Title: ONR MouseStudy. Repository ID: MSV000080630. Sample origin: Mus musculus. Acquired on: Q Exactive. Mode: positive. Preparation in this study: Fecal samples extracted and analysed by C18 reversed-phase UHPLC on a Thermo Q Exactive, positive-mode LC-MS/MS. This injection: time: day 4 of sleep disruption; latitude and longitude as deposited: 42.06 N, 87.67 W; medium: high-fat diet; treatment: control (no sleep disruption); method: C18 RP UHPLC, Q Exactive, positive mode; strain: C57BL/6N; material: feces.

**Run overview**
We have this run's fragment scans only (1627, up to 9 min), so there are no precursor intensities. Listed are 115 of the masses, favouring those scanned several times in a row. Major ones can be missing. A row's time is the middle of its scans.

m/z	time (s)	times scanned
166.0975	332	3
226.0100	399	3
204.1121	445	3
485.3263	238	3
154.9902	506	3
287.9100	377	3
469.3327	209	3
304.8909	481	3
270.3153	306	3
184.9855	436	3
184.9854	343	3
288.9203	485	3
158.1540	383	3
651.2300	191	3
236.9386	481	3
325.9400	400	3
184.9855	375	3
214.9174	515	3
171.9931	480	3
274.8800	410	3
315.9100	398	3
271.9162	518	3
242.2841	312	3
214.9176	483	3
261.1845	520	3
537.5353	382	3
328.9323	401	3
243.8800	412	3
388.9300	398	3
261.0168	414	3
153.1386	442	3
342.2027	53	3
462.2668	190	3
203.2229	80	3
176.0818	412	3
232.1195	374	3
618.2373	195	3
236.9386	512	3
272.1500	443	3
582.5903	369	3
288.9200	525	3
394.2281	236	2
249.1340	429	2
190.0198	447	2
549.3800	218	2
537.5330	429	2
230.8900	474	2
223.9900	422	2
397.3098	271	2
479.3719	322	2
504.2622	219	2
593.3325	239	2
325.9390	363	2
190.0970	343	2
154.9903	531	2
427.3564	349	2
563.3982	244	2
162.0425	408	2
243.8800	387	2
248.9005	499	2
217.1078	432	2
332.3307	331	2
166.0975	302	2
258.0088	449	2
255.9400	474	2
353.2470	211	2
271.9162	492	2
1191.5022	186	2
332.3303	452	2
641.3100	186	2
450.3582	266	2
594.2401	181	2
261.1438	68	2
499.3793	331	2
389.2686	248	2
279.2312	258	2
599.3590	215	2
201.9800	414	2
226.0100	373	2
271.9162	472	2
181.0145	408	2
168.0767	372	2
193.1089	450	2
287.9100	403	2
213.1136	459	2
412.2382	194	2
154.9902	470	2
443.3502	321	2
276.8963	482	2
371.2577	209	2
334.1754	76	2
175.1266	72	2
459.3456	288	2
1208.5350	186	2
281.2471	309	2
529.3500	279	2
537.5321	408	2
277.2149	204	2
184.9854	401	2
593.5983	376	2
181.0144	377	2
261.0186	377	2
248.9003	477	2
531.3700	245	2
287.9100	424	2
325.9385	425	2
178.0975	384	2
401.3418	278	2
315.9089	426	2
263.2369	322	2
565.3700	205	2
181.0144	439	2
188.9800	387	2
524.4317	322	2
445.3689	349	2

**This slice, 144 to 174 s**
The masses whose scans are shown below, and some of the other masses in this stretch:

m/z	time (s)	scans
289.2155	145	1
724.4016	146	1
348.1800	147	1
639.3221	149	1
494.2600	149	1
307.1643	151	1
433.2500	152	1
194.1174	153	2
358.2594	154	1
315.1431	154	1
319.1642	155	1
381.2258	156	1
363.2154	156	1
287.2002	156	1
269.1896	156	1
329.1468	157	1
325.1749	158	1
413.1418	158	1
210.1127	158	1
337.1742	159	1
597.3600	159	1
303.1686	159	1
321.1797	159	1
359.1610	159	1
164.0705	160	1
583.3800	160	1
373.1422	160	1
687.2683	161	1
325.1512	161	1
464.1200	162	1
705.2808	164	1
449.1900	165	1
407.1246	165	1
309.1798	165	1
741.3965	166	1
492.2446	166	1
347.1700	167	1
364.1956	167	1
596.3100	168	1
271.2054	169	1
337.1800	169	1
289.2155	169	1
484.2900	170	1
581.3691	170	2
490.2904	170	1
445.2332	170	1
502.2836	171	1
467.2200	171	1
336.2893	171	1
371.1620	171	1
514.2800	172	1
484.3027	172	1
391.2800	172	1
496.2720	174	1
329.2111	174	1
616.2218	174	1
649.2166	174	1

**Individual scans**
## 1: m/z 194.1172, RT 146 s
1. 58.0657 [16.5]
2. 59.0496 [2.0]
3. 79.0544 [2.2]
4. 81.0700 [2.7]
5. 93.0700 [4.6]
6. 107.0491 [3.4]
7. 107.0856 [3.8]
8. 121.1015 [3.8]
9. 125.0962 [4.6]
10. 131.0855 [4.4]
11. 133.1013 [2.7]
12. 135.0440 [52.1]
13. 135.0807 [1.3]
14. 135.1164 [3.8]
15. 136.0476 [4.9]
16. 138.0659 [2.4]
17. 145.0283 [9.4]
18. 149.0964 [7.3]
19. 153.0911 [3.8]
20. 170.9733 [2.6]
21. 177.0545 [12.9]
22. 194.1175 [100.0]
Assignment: Neutral losses: CH3NO to 149.0964, C3H9N to 135.0440. Tentative composition C11H16NO2+. (p = 0.79).
Structure candidates for C11H16NO2 [M]+, most likely first:
- 0.16 (4-carboxyphenyl)methyl-trimethylazanium, C[N+](C)(C)Cc1ccc(C(=O)O)cc1
- 0.84 other

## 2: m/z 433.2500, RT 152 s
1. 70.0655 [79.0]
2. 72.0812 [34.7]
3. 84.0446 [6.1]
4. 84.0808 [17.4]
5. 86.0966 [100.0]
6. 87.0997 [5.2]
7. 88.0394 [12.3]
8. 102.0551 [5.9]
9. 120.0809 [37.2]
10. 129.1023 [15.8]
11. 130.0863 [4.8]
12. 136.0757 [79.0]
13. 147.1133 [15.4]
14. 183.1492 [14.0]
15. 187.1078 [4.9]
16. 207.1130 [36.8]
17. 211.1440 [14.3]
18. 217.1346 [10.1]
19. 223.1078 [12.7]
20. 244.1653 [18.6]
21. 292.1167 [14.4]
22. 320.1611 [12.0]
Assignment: By mass alone: 120.0809 C8H10N+, 86.0966 C5H12N+, 84.0808 C5H10N+, 72.0812 C4H10N+, 70.0655 C4H8N+. Commonly read as 120.0809 (phenylalanine immonium), 86.0966 (leucine or isoleucine immonium), 84.0808 (lysine or pipecolate immonium), though other structures fit. No confident formula. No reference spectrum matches.

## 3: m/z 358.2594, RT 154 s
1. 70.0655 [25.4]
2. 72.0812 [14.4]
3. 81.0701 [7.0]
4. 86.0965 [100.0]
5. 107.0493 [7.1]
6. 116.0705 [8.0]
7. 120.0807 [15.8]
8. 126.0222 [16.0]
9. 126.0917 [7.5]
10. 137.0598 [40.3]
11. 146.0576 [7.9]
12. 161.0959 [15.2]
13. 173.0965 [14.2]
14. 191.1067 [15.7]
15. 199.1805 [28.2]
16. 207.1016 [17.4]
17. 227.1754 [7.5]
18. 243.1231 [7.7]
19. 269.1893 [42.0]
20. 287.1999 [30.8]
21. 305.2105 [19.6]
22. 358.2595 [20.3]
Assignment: By mass alone: 120.0807 C8H10N+, 116.0705 C5H10NO2+, 86.0965 C5H12N+, 72.0812 C4H10N+, 70.0655 C4H8N+. Commonly read as 120.0807 (phenylalanine immonium), 86.0965 (leucine or isoleucine immonium), 70.0655 (proline immonium), though other structures fit. Candidate ion formulas, none certain: C19H36NO5+ 0.42. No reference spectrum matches.

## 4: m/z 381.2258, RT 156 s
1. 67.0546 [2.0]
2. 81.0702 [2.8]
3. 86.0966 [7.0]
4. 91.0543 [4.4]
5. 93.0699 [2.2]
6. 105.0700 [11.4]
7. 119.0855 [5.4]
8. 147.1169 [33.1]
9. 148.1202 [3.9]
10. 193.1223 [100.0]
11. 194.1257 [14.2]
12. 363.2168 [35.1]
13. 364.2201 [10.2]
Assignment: Neutral losses: H2O to 363.2168. Tentative composition C21H33O6+. Another ion of the same compound would help confirm this. (p = 0.58)

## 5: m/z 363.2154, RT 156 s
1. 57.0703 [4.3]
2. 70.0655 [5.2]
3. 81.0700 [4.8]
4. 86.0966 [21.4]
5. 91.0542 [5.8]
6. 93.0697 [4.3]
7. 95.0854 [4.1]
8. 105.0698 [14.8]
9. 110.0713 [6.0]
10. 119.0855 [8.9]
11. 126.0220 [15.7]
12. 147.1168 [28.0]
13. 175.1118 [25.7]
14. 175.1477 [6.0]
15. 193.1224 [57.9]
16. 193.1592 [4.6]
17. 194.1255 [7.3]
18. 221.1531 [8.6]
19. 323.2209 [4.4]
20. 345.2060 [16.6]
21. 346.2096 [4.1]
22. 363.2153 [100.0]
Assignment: Neutral losses: H2O to 345.2060. By mass alone: 147.1168 C11H15+, 119.0855 C9H11+, 105.0698 C8H9+, 91.0542 C7H7+, 86.0966 C5H12N+. Commonly read as 86.0966 (leucine or isoleucine immonium), though other structures fit. No confident formula. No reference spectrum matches.

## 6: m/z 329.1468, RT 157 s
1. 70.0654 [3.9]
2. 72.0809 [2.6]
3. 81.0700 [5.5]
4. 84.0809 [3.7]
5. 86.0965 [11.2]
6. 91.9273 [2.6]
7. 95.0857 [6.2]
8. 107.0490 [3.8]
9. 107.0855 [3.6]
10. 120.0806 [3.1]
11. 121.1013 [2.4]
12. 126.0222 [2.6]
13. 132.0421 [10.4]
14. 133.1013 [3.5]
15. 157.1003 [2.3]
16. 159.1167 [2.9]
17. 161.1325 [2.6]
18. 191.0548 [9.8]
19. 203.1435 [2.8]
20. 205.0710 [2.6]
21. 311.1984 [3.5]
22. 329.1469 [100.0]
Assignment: By mass alone: 95.0857 C7H11+, 86.0965 C5H12N+, 84.0809 C5H10N+, 81.0700 C6H9+, 70.0654 C4H8N+. Commonly read as 86.0965 (leucine or isoleucine immonium), 84.0809 (lysine or pipecolate immonium), 70.0654 (proline immonium), though other structures fit. No confident formula. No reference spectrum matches.

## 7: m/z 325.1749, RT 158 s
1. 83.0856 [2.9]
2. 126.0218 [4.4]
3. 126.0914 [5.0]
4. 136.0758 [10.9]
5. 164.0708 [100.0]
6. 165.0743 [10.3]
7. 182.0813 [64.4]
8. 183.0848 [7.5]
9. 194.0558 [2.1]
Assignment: Tentative composition C16H25N2O5+. Another ion of the same compound would help confirm this. (p = 0.53)

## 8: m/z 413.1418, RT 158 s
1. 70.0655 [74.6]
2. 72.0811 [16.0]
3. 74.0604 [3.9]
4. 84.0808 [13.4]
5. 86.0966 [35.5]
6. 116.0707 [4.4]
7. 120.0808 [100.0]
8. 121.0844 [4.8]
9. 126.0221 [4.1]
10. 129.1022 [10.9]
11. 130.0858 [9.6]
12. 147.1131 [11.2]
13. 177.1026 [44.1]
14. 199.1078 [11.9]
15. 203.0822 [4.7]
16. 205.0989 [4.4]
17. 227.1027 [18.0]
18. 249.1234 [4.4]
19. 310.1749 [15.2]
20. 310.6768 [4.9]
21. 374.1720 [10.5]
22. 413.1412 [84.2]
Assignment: By mass alone: 120.0808 C8H10N+, 86.0966 C5H12N+, 84.0808 C5H10N+, 72.0811 C4H10N+, 70.0655 C4H8N+. Commonly read as 120.0808 (phenylalanine immonium), 86.0966 (leucine or isoleucine immonium), 70.0655 (proline immonium), though other structures fit. No confident formula. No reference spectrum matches.

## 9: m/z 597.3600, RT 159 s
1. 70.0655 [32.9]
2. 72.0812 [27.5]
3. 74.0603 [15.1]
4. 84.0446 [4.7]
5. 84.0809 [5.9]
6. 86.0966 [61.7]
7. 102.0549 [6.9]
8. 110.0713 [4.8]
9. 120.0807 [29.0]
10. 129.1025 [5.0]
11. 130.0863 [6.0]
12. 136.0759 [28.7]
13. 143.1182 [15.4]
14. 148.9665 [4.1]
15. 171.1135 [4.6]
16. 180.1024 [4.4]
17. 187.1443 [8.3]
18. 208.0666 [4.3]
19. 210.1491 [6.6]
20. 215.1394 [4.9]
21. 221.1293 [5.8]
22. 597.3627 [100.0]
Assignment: Tentative composition C28H49N6O8+. Another ion of the same compound would help confirm this. (p = 0.78)

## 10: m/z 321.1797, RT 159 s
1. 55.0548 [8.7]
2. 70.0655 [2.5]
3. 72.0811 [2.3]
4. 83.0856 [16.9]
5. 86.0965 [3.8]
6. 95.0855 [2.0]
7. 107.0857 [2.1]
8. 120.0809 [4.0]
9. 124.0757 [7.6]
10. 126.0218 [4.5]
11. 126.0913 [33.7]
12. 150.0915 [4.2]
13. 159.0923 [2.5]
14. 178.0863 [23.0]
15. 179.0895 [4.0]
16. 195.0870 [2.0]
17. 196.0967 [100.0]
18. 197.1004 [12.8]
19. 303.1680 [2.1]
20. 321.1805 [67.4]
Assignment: Tentative composition C17H25N2O4+. The call may need more than this one scan. (p = 0.51)

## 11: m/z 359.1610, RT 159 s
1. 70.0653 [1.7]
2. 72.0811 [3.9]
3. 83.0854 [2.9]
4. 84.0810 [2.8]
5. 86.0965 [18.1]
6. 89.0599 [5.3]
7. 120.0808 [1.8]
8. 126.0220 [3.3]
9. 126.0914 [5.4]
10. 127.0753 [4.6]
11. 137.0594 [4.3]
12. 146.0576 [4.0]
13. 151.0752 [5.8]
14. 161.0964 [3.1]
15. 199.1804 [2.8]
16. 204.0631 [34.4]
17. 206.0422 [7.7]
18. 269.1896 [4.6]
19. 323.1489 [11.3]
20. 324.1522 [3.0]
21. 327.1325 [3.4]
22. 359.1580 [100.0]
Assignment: By mass alone: 89.0599 C4H9O2+, 86.0965 C5H12N+, 84.0810 C5H10N+, 83.0854 C6H11+, 72.0811 C4H10N+. Commonly read as 89.0599 (polyethylene glycol unit), 86.0965 (leucine or isoleucine immonium), though other structures fit. No confident formula. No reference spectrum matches.

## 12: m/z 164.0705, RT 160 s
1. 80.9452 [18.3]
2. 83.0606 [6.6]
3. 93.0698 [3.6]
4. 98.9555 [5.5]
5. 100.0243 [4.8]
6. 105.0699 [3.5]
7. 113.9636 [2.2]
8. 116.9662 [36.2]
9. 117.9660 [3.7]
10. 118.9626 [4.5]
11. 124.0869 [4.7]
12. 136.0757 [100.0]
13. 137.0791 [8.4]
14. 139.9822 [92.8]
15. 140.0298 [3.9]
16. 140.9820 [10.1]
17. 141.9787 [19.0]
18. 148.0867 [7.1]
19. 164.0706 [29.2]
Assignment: Neutral losses: CO to 136.0757. Tentative composition C9H10NO2+. The call may need more than this one scan. Much of the strong signal is not assigned to this ion.

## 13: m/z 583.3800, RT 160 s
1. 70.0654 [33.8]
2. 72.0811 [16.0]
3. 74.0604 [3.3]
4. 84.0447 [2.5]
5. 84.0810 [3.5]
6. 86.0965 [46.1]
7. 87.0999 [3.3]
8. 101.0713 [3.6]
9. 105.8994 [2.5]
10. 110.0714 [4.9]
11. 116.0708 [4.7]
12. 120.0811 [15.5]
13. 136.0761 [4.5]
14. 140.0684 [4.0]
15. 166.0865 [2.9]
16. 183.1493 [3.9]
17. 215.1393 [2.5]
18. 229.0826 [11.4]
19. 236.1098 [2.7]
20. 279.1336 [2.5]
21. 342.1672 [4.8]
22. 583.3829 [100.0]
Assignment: Tentative composition C28H51N6O7+. The call may need more than this one scan. (p = 0.61)

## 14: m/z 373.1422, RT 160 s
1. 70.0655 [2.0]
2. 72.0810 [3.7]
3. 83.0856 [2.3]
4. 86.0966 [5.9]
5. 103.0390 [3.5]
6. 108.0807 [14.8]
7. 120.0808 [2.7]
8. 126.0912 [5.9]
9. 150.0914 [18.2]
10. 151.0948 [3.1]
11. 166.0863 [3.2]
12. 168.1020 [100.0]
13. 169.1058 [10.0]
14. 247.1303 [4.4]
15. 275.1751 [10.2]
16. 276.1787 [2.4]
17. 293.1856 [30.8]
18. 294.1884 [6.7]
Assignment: Neutral losses: SO3 to 293.1856. By mass alone: 108.0807 C7H10N+, 86.0966 C5H12N+. Candidate ion formulas, none certain: C16H25N2O6S+ 0.17. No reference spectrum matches.

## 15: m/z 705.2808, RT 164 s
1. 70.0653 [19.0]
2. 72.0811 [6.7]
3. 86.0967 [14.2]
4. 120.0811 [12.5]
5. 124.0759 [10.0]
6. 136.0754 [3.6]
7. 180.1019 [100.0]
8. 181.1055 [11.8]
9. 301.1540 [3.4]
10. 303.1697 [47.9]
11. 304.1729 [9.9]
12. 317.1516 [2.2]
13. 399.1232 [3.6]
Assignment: By mass alone: 120.0811 C8H10N+, 86.0967 C5H12N+, 72.0811 C4H10N+, 70.0653 C4H8N+. Commonly read as 70.0653 (proline immonium), though other structures fit. No confident formula. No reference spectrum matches.

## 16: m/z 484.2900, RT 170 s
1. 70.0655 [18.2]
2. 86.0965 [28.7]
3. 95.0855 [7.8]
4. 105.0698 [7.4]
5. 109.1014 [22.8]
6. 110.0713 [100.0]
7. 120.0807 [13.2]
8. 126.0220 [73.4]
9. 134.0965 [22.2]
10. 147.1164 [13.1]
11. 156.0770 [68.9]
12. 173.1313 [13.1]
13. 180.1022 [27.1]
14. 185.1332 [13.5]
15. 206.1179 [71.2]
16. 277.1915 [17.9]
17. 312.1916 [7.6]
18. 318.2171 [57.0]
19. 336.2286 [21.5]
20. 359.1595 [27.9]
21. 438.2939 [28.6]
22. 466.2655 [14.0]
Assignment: By mass alone: 134.0965 C9H12N+, 120.0807 C8H10N+, 109.1014 C8H13+, 86.0965 C5H12N+, 70.0655 C4H8N+. Commonly read as 86.0965 (leucine or isoleucine immonium), 70.0655 (proline immonium), though other structures fit. No confident formula. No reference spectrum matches.

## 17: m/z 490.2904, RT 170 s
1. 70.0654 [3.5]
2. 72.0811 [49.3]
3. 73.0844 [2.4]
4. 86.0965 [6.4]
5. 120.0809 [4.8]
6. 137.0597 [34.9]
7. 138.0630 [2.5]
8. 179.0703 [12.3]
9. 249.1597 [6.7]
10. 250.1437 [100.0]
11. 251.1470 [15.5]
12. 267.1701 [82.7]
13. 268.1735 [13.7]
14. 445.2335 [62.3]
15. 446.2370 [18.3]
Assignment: Neutral losses: C2H7N to 445.2335. Tentative composition C26H40N3O6+. (p = 0.55)

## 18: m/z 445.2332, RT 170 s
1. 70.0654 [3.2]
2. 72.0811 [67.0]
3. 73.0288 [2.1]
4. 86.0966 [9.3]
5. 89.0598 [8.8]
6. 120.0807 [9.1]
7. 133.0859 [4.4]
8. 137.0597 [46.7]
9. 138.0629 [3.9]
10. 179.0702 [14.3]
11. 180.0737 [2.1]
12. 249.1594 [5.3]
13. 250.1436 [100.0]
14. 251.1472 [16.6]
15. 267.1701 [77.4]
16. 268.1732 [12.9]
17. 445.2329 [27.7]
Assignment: [M+H]+ of C24H32N2O6; best candidate, uncertain: JBIR-94, COc1cc(CCC(=O)NCCCCNC(=O)CCc2ccc(O)c(OC)c2)ccc1O. (p = 0.69). Class: Phenols.
Structure candidates for C24H32N2O6 [M+H]+, most likely first:
- 0.69 JBIR-94, COc1cc(CCC(=O)NCCCCNC(=O)CCc2ccc(O)c(OC)c2)ccc1O
- 0.31 other

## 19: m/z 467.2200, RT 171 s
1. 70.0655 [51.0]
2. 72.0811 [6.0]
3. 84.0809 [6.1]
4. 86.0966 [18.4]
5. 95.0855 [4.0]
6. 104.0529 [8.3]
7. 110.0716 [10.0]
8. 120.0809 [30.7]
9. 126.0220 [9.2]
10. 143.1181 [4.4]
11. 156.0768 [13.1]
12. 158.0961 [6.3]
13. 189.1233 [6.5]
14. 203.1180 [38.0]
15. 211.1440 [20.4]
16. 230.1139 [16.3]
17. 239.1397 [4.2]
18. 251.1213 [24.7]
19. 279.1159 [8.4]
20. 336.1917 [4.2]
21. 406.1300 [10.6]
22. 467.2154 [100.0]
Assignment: By mass alone: 158.0961 C11H12N+, 120.0809 C8H10N+, 86.0966 C5H12N+, 84.0809 C5H10N+, 70.0655 C4H8N+. Commonly read as 120.0809 (phenylalanine immonium), 86.0966 (leucine or isoleucine immonium), 70.0655 (proline immonium), though other structures fit. Candidate ion formulas, none certain: C23H35N2O6S+ 0.10. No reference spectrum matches.

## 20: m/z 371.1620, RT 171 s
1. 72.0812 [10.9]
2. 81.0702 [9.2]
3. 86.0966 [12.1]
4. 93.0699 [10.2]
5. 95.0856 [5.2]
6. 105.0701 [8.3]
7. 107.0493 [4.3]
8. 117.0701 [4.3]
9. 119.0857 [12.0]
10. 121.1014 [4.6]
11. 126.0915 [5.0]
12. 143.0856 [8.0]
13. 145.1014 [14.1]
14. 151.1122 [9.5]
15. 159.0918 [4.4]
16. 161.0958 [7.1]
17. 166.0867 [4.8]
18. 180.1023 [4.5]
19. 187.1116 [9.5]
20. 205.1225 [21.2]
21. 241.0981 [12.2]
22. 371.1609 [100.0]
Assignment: Tentative composition C20H23N2O5+. This scan alone may not settle the call. (p = 0.77)

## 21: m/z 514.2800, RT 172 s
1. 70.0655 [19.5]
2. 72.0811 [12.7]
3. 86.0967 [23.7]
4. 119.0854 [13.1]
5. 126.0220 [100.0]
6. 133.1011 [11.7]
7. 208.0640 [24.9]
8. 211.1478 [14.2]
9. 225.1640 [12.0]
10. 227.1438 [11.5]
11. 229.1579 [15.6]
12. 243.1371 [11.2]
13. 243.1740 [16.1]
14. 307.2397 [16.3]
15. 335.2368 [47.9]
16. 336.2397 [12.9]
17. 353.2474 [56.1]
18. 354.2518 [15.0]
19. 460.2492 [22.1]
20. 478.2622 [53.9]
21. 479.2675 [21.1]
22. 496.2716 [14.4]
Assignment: Neutral losses: H2O to 496.2716, 3 H2O to 460.2492. [M+H]+ of C26H43NO7S; best candidate, uncertain: 7-oxo-taurodeoxycholate, CC(CCC(=O)NCCS(=O)(=O)O)C1CCC2C3C(=O)CC4CC(O)CCC4(C)C3CC(O)C12C. (p = 0.65).
Structure candidates for C26H43NO7S [M+H]+, most likely first:
- 0.65 7-oxo-taurodeoxycholate, CC(CCC(=O)NCCS(=O)(=O)O)C1CCC2C3C(=O)CC4CC(O)CCC4(C)C3CC(O)C12C
- 0.35 other

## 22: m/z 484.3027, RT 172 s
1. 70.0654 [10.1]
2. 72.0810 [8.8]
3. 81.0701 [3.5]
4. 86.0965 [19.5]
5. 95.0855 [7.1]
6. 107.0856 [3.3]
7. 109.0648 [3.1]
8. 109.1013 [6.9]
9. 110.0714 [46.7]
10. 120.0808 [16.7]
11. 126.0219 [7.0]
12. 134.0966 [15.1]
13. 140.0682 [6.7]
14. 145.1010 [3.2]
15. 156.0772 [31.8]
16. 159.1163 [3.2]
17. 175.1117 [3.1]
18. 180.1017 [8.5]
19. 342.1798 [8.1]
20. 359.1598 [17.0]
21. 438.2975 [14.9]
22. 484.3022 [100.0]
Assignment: Neutral losses: CH2O2 to 438.2975. Likely formula C24H41N3O7 ([M+H]+, ion C24H42N3O7+). (p = 0.77) Class: Carboxylic acids and derivatives. This scan alone may not settle the call.

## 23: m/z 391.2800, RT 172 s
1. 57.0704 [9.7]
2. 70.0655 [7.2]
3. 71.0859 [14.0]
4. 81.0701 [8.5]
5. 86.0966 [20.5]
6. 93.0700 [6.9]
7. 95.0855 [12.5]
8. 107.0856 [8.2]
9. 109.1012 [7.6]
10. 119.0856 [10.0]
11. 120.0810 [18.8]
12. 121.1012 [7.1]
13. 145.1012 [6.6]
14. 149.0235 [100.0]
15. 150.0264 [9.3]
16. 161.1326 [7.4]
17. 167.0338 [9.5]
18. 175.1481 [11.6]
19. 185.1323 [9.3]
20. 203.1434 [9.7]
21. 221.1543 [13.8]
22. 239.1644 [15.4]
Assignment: By mass alone: 120.0810 C8H10N+, 119.0856 C9H11+, 95.0855 C7H11+, 86.0966 C5H12N+, 71.0859 C5H11+. Commonly read as 120.0810 (phenylalanine immonium), 86.0966 (leucine or isoleucine immonium), though other structures fit. No confident formula. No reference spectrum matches.

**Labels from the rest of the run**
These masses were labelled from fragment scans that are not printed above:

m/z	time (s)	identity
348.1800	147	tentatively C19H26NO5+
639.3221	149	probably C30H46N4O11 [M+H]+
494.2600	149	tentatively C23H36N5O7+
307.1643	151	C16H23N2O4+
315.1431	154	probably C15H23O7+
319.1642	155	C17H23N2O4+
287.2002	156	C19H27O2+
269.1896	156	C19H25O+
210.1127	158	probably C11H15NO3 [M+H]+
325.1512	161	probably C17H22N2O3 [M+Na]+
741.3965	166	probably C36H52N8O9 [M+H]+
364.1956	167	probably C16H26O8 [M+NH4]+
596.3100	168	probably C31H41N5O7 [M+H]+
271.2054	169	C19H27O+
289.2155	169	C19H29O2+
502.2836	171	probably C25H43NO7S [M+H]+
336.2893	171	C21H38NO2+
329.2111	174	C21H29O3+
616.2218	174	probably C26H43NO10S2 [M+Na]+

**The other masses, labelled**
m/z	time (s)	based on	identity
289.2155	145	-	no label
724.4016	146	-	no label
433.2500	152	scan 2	no label
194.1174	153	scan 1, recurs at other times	tentatively C11H16NO2+ (perhaps background, or a peak's tail)
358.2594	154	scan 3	no label
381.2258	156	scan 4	tentatively C21H33O6+
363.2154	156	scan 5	no label
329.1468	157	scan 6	no label
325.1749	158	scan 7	tentatively C16H25N2O5+
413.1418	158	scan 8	no label
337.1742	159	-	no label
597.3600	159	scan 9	tentatively C28H49N6O8+
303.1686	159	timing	probably [M+H]+ of the molecule that gives 325.1512 (C17H22N2O3)
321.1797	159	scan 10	tentatively C17H25N2O4+
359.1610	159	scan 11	no label
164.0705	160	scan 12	tentatively C9H10NO2+ (the spectrum may be mixed)
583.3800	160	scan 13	tentatively C28H51N6O7+
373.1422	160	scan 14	no label
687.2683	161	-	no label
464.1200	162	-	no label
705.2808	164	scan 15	no label
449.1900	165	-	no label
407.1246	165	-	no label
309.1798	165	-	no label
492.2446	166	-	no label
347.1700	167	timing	probably [M+H]+ of the molecule that gives 364.1956 (C16H26O8)
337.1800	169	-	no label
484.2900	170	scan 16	no label
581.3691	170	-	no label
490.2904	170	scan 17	tentatively C26H40N3O6+
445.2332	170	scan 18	tentatively JBIR-94, C24H32N2O6 [M+H]+
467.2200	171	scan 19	no label
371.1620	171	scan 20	tentatively C20H23N2O5+
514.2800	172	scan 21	tentatively 7-oxo-taurodeoxycholate, C26H43NO7S [M+H]+
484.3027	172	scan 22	probably C24H41N3O7 [M+H]+
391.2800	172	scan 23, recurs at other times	no label (perhaps background, or a peak's tail)
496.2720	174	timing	probably [M+H-H2O]+ of the molecule that gives 514.2800 (tentatively 7-oxo-taurodeoxycholate)
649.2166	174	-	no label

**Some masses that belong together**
- At 161 s, 2 masses probably come from one molecule, C17H22N2O3: 325.1512 [M+Na]+ and 303.1686 [M+H]+.
- At 167 s, 2 masses probably come from one molecule, C16H26O8: 364.1956 [M+NH4]+ and 347.1700 [M+H]+.
- At 172 s, 2 masses probably come from one molecule, tentatively 7-oxo-taurodeoxycholate (C26H43NO7S): 514.2800 [M+H]+ and 496.2720 [M+H-H2O]+.